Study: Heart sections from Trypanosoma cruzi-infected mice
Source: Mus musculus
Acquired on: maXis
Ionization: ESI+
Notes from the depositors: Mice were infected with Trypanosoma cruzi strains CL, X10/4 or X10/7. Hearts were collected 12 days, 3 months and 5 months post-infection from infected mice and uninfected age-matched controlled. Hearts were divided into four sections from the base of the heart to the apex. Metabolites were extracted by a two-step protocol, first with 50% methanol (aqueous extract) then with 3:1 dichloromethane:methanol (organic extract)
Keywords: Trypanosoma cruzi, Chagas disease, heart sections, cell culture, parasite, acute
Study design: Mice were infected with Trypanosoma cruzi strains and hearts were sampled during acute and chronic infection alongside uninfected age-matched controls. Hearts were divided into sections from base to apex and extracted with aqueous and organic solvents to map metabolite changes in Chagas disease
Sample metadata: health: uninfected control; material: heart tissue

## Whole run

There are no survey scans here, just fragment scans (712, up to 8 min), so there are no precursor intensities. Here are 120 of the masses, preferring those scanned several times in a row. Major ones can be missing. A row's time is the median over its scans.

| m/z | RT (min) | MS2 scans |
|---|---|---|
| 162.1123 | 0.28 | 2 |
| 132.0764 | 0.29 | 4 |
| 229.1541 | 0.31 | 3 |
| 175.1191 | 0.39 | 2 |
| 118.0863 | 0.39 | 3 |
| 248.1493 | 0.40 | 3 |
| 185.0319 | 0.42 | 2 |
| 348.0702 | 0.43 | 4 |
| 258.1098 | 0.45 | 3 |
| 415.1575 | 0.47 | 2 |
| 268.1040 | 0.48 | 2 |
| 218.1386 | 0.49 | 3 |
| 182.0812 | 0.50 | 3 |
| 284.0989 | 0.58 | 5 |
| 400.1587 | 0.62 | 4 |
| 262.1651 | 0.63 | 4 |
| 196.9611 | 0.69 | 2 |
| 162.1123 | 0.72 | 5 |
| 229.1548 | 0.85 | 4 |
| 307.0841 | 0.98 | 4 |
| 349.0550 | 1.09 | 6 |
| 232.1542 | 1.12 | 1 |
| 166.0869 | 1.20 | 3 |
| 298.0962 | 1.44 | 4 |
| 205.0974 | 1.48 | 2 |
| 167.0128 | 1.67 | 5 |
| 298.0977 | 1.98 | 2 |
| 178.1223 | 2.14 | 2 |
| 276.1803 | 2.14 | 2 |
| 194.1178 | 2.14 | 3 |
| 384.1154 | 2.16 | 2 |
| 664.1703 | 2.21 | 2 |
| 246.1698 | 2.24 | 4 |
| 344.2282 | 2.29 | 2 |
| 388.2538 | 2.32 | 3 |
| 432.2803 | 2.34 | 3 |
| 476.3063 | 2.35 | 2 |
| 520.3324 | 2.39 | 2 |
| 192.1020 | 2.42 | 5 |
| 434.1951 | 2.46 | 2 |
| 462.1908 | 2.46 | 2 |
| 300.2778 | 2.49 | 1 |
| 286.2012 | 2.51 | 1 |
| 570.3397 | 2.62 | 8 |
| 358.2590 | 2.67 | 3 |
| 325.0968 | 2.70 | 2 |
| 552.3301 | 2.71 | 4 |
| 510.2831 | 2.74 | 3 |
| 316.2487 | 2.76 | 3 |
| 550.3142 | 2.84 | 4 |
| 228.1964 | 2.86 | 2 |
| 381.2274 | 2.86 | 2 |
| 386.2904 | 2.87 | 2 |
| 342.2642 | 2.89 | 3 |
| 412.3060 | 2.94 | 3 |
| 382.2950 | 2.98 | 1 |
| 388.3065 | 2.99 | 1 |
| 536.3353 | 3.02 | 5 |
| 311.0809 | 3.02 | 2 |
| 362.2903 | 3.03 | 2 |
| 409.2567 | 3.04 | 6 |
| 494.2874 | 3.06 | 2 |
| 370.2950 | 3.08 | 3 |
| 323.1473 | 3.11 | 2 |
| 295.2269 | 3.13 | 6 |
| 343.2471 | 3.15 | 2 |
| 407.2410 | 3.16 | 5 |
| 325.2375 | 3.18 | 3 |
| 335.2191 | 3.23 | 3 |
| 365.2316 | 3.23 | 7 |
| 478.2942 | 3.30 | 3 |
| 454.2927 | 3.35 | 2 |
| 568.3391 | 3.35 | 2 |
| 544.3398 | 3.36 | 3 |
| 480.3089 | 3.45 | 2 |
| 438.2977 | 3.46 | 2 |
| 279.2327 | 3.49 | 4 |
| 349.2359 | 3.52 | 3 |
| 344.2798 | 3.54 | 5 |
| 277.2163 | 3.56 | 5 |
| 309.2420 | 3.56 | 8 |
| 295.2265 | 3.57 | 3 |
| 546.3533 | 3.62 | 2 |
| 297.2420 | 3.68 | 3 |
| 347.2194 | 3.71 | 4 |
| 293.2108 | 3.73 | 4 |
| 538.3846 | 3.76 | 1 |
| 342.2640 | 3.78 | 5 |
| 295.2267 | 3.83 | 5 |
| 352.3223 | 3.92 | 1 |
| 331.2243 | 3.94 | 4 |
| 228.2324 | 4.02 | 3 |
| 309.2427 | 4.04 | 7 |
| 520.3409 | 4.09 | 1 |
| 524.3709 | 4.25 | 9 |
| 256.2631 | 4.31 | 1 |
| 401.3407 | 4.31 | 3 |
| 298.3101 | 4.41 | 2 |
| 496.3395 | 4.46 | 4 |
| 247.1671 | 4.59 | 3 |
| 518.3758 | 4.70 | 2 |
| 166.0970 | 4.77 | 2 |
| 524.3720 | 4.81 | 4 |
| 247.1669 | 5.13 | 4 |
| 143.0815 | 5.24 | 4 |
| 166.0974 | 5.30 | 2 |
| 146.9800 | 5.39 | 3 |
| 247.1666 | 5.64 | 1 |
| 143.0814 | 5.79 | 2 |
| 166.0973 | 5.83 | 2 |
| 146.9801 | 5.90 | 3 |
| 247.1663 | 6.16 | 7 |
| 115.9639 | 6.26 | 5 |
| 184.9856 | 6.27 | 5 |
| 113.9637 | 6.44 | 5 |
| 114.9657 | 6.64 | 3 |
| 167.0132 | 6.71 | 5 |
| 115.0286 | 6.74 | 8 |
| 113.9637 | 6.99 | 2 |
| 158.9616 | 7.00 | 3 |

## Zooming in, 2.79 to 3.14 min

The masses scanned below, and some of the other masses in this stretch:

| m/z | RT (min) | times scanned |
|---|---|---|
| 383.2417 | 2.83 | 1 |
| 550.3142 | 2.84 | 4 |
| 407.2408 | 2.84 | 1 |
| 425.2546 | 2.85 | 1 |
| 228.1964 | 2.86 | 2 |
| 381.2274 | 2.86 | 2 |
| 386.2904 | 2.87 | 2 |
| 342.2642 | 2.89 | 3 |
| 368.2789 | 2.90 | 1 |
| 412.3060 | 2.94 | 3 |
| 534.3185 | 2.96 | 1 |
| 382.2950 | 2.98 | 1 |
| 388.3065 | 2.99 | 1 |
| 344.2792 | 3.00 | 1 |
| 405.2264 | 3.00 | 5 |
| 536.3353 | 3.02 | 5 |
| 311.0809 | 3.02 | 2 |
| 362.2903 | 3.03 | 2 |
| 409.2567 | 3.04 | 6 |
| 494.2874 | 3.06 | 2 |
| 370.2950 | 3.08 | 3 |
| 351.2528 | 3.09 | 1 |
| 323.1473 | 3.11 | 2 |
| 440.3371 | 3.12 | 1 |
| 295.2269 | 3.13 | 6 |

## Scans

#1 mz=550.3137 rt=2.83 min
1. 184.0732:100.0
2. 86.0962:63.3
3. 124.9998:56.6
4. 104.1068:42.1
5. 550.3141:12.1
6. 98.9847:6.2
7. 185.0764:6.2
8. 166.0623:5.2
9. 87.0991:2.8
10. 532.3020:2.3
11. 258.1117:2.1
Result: The ion is C26H49NO9P+. Estimated probability 0.93. Class: Glycerophospholipids.
Peak formulas, by exact mass: 86.0962 C5H12N+; 98.9847 H4O4P+; 104.1068 C5H14NO+; 124.9998 C2H6O4P+; 166.0623 C5H13NO3P+; 184.0732 C5H15NO4P+; 550.3141 C26H49NO9P+ precursor

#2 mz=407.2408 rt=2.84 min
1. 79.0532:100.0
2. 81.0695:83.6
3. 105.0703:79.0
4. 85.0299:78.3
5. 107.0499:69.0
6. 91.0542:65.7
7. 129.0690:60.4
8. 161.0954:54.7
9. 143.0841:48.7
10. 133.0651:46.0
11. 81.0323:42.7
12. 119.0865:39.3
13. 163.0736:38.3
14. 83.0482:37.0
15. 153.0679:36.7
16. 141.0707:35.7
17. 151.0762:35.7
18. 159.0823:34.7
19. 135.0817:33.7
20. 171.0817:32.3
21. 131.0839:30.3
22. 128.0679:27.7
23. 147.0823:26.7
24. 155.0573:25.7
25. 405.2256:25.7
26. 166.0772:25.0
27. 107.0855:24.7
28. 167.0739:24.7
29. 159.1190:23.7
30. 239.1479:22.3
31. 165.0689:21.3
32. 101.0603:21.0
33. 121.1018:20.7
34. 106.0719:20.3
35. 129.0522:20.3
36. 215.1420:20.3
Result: Tentatively CCCCCC(=O)OC1C=C(CO)C(O)(CO)C2(C)C(O)CCC(C)(C)C12 or a related isomer (C21H36O6, [M+Na]+). Estimated probability 0.58.
Peak formulas, by exact mass: 79.0532 C6H7+; 81.0695 C6H9+; 83.0482 C5H7O+; 91.0542 C7H7+; 101.0603 C5H9O2+; 105.0703 C8H9+; 107.0499 C7H7O+; 107.0855 C8H11+; 121.1018 C9H13+; 129.0522 C4H10NaO3+; 129.0690 C10H9+; 133.0651 C9H9O+; 161.0954 C11H13O+; 163.0736 C8H12NaO2+; 165.0689 C13H9+; 166.0772 C13H10+•; 215.1420 C15H19O+; 239.1479 C10H23O6+
Candidates for C21H36O6 [M+Na]+, with the chance of each: CCCCCC(=O)OC1C=C(CO)C(O)(CO)C2(C)C(O)CCC(C)(C)C12: 0.43; other: 0.57

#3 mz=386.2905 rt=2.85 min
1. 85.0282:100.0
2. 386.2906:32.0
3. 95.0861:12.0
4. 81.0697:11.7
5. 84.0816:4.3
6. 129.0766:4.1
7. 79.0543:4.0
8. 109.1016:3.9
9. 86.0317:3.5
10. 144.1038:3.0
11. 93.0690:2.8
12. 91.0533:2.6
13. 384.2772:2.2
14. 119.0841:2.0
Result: Ion formula probably C21H40NO5+. This scan alone may not settle the call. Estimated probability 0.77.
Peak formulas, by exact mass: 81.0697 C6H9+; 84.0816 C5H10N+; 85.0282 C4H5O2+; 95.0861 C7H11+; 386.2906 C21H40NO5+ precursor

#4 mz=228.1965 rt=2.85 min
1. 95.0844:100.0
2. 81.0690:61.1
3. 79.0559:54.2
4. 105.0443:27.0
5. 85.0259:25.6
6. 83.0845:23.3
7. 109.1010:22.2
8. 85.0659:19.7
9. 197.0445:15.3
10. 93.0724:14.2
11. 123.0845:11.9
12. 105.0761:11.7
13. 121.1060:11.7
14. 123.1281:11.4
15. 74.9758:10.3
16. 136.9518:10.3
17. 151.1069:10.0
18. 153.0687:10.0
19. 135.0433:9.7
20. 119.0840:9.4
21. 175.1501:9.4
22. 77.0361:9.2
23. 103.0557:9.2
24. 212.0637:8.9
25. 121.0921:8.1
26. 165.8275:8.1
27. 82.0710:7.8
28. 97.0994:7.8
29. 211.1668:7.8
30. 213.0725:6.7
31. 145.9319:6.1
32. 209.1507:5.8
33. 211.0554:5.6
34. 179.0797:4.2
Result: The ion is C13H26NO2+. This scan alone may not settle the call.

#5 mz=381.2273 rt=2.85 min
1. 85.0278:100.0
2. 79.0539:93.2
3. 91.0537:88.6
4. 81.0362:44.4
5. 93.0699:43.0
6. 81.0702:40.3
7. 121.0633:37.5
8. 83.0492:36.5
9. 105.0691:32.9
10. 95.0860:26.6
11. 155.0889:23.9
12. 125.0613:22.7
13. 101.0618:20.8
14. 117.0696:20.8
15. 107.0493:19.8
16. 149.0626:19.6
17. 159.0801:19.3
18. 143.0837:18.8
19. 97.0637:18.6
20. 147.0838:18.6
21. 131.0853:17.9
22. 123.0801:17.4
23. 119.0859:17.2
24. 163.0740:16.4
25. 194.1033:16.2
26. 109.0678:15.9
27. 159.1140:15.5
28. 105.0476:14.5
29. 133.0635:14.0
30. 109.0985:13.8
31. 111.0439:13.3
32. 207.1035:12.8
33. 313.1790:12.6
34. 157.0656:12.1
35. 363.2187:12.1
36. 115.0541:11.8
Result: Ion formula probably C21H33O6+. Estimated probability 0.80.
Peak formulas, by exact mass: 79.0539 C6H7+; 81.0702 C6H9+; 83.0492 C5H7O+; 85.0278 C4H5O2+; 91.0537 C7H7+; 93.0699 C7H9+; 95.0860 C7H11+; 97.0637 C6H9O+; 105.0691 C8H9+; 107.0493 C7H7O+; 111.0439 C6H7O2+; 115.0541 C9H7+; 117.0696 C9H9+; 119.0859 C9H11+; 123.0801 C8H11O+; 131.0853 C10H11+; 159.0801 C11H11O+; 313.1790 C20H25O3+

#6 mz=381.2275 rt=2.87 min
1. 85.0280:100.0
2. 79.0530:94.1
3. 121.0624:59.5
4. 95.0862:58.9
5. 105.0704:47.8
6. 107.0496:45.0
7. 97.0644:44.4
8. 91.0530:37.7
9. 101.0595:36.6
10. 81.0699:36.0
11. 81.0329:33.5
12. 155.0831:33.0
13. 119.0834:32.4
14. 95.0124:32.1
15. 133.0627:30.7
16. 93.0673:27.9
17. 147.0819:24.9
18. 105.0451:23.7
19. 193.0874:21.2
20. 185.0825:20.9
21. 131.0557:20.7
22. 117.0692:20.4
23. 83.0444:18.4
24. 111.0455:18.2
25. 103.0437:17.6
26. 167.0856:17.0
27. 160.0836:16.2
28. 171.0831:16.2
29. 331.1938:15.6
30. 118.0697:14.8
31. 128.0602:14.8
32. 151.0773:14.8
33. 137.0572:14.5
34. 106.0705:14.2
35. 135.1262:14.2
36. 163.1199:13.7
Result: Likely formula C21H32O6 ([M+H]+, ion C21H33O6+).

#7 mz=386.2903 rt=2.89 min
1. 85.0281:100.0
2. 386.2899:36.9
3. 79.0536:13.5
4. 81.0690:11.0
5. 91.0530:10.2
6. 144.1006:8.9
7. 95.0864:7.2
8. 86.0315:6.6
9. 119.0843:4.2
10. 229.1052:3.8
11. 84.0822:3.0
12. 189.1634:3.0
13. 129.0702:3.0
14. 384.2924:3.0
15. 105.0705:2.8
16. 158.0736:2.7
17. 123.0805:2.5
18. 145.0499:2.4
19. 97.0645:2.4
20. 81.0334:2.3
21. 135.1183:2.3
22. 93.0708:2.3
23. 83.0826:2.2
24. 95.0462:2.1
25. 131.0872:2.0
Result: [M+H]+ of CAR 14:1;O, C21H39NO5 (rule-based lipid annotation).
Peak formulas, by exact mass: 79.0536 C6H7+; 81.0690 C6H9+; 85.0281 C4H5O2+; 119.0843 C9H11+; 386.2899 C21H40NO5+ precursor

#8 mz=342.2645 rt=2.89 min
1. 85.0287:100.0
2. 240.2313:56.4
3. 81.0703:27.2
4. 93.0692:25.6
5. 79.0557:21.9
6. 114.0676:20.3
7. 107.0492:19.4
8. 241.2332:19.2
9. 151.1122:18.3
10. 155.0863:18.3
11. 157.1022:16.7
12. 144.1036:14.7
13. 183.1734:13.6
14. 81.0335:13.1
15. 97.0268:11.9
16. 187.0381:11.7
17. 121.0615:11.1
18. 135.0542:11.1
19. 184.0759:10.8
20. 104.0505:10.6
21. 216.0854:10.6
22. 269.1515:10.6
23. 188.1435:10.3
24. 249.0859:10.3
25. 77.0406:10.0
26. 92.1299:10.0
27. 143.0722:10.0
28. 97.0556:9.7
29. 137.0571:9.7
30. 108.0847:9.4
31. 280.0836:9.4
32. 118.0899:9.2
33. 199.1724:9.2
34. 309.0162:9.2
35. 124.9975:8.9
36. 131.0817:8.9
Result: Ion formula probably C19H36NO4+. Estimated probability 0.61.
Peak formulas, by exact mass: 81.0335 C5H5O+; 81.0703 C6H9+; 85.0287 C4H5O2+; 93.0692 C7H9+; 107.0492 C7H7O+; 143.0722 C10H9N+•; 151.1122 C10H15O+; 183.1734 C12H23O+; 188.1435 C13H18N+; 240.2313 C15H30NO+

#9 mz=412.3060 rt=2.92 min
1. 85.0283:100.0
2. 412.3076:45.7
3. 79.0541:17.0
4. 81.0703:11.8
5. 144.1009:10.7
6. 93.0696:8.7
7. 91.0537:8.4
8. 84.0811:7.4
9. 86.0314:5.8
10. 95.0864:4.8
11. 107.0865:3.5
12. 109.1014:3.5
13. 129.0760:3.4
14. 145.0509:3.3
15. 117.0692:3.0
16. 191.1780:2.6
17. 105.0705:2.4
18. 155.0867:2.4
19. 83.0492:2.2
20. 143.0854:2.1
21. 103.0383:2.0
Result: Level 3: CAR 16:2;O | C23H41NO5 | [M+H]+. Only the carbons, unsaturation and extra oxygens of the chain are known.
Peak formulas, by exact mass: 79.0541 C6H7+; 81.0703 C6H9+; 84.0811 C5H10N+; 85.0283 C4H5O2+; 91.0537 C7H7+; 93.0696 C7H9+; 144.1009 C7H14NO2+; 412.3076 C23H42NO5+ precursor

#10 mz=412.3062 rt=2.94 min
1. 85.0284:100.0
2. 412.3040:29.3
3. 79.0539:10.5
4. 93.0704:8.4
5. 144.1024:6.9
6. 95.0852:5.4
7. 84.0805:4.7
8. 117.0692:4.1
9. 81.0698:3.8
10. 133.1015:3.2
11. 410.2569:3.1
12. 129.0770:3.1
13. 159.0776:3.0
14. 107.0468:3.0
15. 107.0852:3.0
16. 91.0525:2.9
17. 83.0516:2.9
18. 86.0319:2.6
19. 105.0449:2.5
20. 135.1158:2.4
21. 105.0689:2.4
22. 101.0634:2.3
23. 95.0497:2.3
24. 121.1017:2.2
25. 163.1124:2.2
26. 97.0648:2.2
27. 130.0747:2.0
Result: acylcarnitine; CAR 16:2;O; C23H41NO5; [M+H]+.
Peak formulas, by exact mass: 79.0539 C6H7+; 84.0805 C5H10N+; 85.0284 C4H5O2+; 93.0704 C7H9+; 95.0852 C7H11+; 117.0692 C9H9+; 144.1024 C7H14NO2+; 412.3040 C23H42NO5+ precursor

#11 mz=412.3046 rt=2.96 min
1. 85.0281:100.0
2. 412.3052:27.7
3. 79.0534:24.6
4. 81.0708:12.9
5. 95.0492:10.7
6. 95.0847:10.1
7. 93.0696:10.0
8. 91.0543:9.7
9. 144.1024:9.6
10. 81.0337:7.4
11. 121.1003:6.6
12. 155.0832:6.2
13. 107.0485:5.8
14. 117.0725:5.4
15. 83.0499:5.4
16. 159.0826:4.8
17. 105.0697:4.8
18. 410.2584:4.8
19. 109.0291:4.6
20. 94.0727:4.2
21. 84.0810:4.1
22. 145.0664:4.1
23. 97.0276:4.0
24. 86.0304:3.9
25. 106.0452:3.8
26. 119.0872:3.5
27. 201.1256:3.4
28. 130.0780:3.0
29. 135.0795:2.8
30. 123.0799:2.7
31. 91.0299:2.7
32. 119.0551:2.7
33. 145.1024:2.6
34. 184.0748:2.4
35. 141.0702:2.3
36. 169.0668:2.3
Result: acylcarnitine; CAR 16:2;O; C23H41NO5; [M+H]+. The places of the oxygens and of any double bond are not determined.
Peak formulas, by exact mass: 79.0534 C6H7+; 81.0337 C5H5O+; 83.0499 C5H7O+; 84.0810 C5H10N+; 85.0281 C4H5O2+; 91.0543 C7H7+; 93.0696 C7H9+; 95.0492 C6H7O+; 95.0847 C7H11+; 105.0697 C8H9+; 107.0485 C7H7O+; 109.0291 C6H5O2+; 121.1003 C9H13+; 144.1024 C7H14NO2+; 412.3052 C23H42NO5+ precursor

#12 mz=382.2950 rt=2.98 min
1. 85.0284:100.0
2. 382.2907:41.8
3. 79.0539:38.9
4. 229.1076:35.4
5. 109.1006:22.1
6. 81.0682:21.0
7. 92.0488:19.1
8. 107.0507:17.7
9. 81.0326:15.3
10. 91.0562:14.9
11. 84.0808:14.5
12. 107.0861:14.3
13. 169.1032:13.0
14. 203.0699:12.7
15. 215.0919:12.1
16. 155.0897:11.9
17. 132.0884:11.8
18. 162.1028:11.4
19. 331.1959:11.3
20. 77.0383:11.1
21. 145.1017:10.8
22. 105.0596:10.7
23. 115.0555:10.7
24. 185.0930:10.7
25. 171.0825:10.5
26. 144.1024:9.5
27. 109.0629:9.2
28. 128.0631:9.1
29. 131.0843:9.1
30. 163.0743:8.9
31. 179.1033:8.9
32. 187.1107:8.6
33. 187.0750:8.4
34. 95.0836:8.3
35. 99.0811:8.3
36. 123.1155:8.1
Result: The ion is C22H40NO4+. Estimated probability 0.97.
Peak formulas, by exact mass: 77.0383 C6H5+; 79.0539 C6H7+; 81.0326 C5H5O+; 84.0808 C5H10N+; 85.0284 C4H5O2+; 92.0488 C6H6N+; 99.0811 C6H11O+; 107.0861 C8H11+; 109.1006 C8H13+; 144.1024 C7H14NO2+; 145.1017 C11H13+; 162.1028 C11H14O+•; 163.0743 C10H11O2+; 187.0750 C12H11O2+; 187.1107 C13H15O+; 382.2907 C22H40NO4+ precursor

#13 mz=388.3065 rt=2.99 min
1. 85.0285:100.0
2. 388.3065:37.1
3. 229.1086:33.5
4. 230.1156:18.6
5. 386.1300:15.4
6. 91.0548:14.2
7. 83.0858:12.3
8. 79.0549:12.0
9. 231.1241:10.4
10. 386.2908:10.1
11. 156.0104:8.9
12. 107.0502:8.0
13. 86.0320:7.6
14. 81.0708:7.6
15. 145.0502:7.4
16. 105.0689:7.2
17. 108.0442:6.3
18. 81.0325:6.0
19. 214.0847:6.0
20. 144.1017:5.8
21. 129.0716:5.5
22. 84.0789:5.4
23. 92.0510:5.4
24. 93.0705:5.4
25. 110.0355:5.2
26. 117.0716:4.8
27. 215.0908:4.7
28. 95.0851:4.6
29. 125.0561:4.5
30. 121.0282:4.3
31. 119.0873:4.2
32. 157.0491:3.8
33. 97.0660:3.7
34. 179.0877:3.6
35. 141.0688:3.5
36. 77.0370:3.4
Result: Fragments are those of a acylcarnitine. Mass fits CAR 14:0;O, C21H41NO5, as [M+H]+. The places of the oxygens and of any double bond are not determined.
Peak formulas, by exact mass: 79.0549 C6H7+; 81.0325 C5H5O+; 83.0858 C6H11+; 85.0285 C4H5O2+; 91.0548 C7H7+; 93.0705 C7H9+; 95.0851 C7H11+; 105.0689 C8H9+; 108.0442 C6H6NO+; 121.0282 C7H5O2+; 144.1017 C7H14NO2+; 145.0502 C6H9O4+; 388.3065 C21H42NO5+ precursor

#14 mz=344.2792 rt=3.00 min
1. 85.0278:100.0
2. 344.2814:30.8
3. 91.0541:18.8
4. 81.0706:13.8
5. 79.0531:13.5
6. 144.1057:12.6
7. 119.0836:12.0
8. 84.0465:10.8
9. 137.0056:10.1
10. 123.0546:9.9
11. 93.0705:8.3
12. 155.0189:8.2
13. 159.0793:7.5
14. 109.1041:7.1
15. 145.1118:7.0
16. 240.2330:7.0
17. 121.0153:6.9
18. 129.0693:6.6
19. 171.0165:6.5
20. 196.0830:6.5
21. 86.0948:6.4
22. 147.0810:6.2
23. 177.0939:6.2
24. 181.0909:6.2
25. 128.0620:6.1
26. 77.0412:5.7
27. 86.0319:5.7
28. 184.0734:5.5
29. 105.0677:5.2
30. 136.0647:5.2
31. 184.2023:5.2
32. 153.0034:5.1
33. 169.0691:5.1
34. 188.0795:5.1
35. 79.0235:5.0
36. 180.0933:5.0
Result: The ion is C19H38NO4+. Estimated probability 0.97. Class: Fatty Acyls.
Peak formulas, by exact mass: 79.0531 C6H7+; 81.0706 C6H9+; 85.0278 C4H5O2+; 91.0541 C7H7+; 93.0705 C7H9+; 129.0693 C10H9+; 147.0810 C10H11O+; 159.0793 C11H11O+; 240.2330 C15H30NO+; 344.2814 C19H38NO4+ precursor

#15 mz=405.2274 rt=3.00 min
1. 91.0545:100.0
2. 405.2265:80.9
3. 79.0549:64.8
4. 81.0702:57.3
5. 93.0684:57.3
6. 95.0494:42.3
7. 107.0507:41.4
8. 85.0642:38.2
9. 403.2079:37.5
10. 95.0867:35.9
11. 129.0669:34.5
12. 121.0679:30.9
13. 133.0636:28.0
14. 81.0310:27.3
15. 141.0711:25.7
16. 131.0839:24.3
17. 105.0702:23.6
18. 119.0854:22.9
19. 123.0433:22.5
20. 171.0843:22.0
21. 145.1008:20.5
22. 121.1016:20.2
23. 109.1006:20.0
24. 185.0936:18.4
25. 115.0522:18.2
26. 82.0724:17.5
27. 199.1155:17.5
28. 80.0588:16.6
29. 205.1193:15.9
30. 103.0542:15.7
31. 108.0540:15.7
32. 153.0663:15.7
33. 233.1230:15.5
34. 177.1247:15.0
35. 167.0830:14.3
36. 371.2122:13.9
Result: The ion is C23H33O6+.

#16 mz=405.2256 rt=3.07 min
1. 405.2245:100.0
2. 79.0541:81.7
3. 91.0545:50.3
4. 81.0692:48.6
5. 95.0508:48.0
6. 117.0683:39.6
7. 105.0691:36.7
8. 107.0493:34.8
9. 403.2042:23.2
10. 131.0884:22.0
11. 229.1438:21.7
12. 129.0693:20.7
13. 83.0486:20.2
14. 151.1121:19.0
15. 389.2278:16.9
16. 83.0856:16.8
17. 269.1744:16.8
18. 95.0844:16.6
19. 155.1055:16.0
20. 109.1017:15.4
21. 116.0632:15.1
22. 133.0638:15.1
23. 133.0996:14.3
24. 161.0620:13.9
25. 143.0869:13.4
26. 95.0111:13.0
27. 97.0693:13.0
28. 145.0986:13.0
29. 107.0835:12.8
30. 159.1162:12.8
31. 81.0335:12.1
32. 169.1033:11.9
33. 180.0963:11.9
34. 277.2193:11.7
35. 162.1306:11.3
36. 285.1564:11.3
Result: Ion formula probably C23H33O6+. This scan alone may not settle the call. Estimated probability 0.75.
Peak formulas, by exact mass: 79.0541 C6H7+; 81.0335 C5H5O+; 81.0692 C6H9+; 83.0486 C5H7O+; 83.0856 C6H11+; 91.0545 C7H7+; 95.0844 C7H11+; 105.0691 C8H9+; 107.0493 C7H7O+; 109.1017 C8H13+; 129.0693 C10H9+; 133.0638 C9H9O+; 151.1121 C10H15O+; 155.1055 C9H15O2+; 159.1162 C12H15+; 229.1438 C12H21O4+; 269.1744 C15H25O4+; 405.2245 C23H33O6+ precursor

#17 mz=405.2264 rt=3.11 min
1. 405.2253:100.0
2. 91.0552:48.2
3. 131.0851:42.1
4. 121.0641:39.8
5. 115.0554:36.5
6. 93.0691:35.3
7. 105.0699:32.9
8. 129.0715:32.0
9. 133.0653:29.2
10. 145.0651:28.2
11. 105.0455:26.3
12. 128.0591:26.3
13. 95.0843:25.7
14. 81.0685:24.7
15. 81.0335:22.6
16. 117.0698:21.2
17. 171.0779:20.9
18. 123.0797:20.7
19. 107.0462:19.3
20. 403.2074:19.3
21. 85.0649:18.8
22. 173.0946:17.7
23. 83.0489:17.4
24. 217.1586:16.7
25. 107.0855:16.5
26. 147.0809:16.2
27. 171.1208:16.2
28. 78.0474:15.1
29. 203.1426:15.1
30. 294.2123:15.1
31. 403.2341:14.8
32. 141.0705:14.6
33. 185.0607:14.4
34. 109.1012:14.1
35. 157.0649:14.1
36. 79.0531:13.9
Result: Likely formula C23H32O6 ([M+H]+, ion C23H33O6+).

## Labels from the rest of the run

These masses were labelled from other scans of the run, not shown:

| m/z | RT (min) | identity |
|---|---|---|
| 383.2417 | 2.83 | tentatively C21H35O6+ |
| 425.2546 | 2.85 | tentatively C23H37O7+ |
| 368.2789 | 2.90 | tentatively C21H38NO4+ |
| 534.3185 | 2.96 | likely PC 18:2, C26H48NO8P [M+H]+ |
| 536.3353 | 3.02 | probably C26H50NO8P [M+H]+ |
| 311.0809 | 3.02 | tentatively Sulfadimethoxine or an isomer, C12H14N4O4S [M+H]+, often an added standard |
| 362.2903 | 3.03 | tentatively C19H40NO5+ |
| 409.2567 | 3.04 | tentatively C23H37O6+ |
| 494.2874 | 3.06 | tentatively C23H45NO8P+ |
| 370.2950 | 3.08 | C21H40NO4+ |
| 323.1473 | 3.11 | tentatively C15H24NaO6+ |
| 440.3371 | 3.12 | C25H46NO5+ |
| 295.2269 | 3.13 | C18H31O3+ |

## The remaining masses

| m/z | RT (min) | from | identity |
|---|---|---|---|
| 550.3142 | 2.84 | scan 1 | C26H49NO9P+ |
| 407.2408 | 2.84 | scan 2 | tentatively CCCCCC(=O)OC1C=C(CO)C(O)(CO)C2(C)C(O)CCC(C)(C)C12 or an isomer, C21H36O6 [M+Na]+ |
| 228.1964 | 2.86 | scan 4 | probably C13H26NO2+ |
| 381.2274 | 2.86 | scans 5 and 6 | probably C21H32O6 [M+H]+ |
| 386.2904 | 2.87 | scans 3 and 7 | CAR 14:1;O, C21H39NO5 [M+H]+ |
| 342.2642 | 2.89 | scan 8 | tentatively C19H36NO4+ |
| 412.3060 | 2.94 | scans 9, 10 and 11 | CAR 16:2;O, C23H41NO5 [M+H]+ |
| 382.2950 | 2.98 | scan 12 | C22H40NO4+ |
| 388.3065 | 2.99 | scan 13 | CAR 14:0;O, C21H41NO5 [M+H]+ |
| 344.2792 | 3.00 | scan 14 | C19H38NO4+ |
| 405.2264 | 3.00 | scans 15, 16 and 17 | probably C23H32O6 [M+H]+ |
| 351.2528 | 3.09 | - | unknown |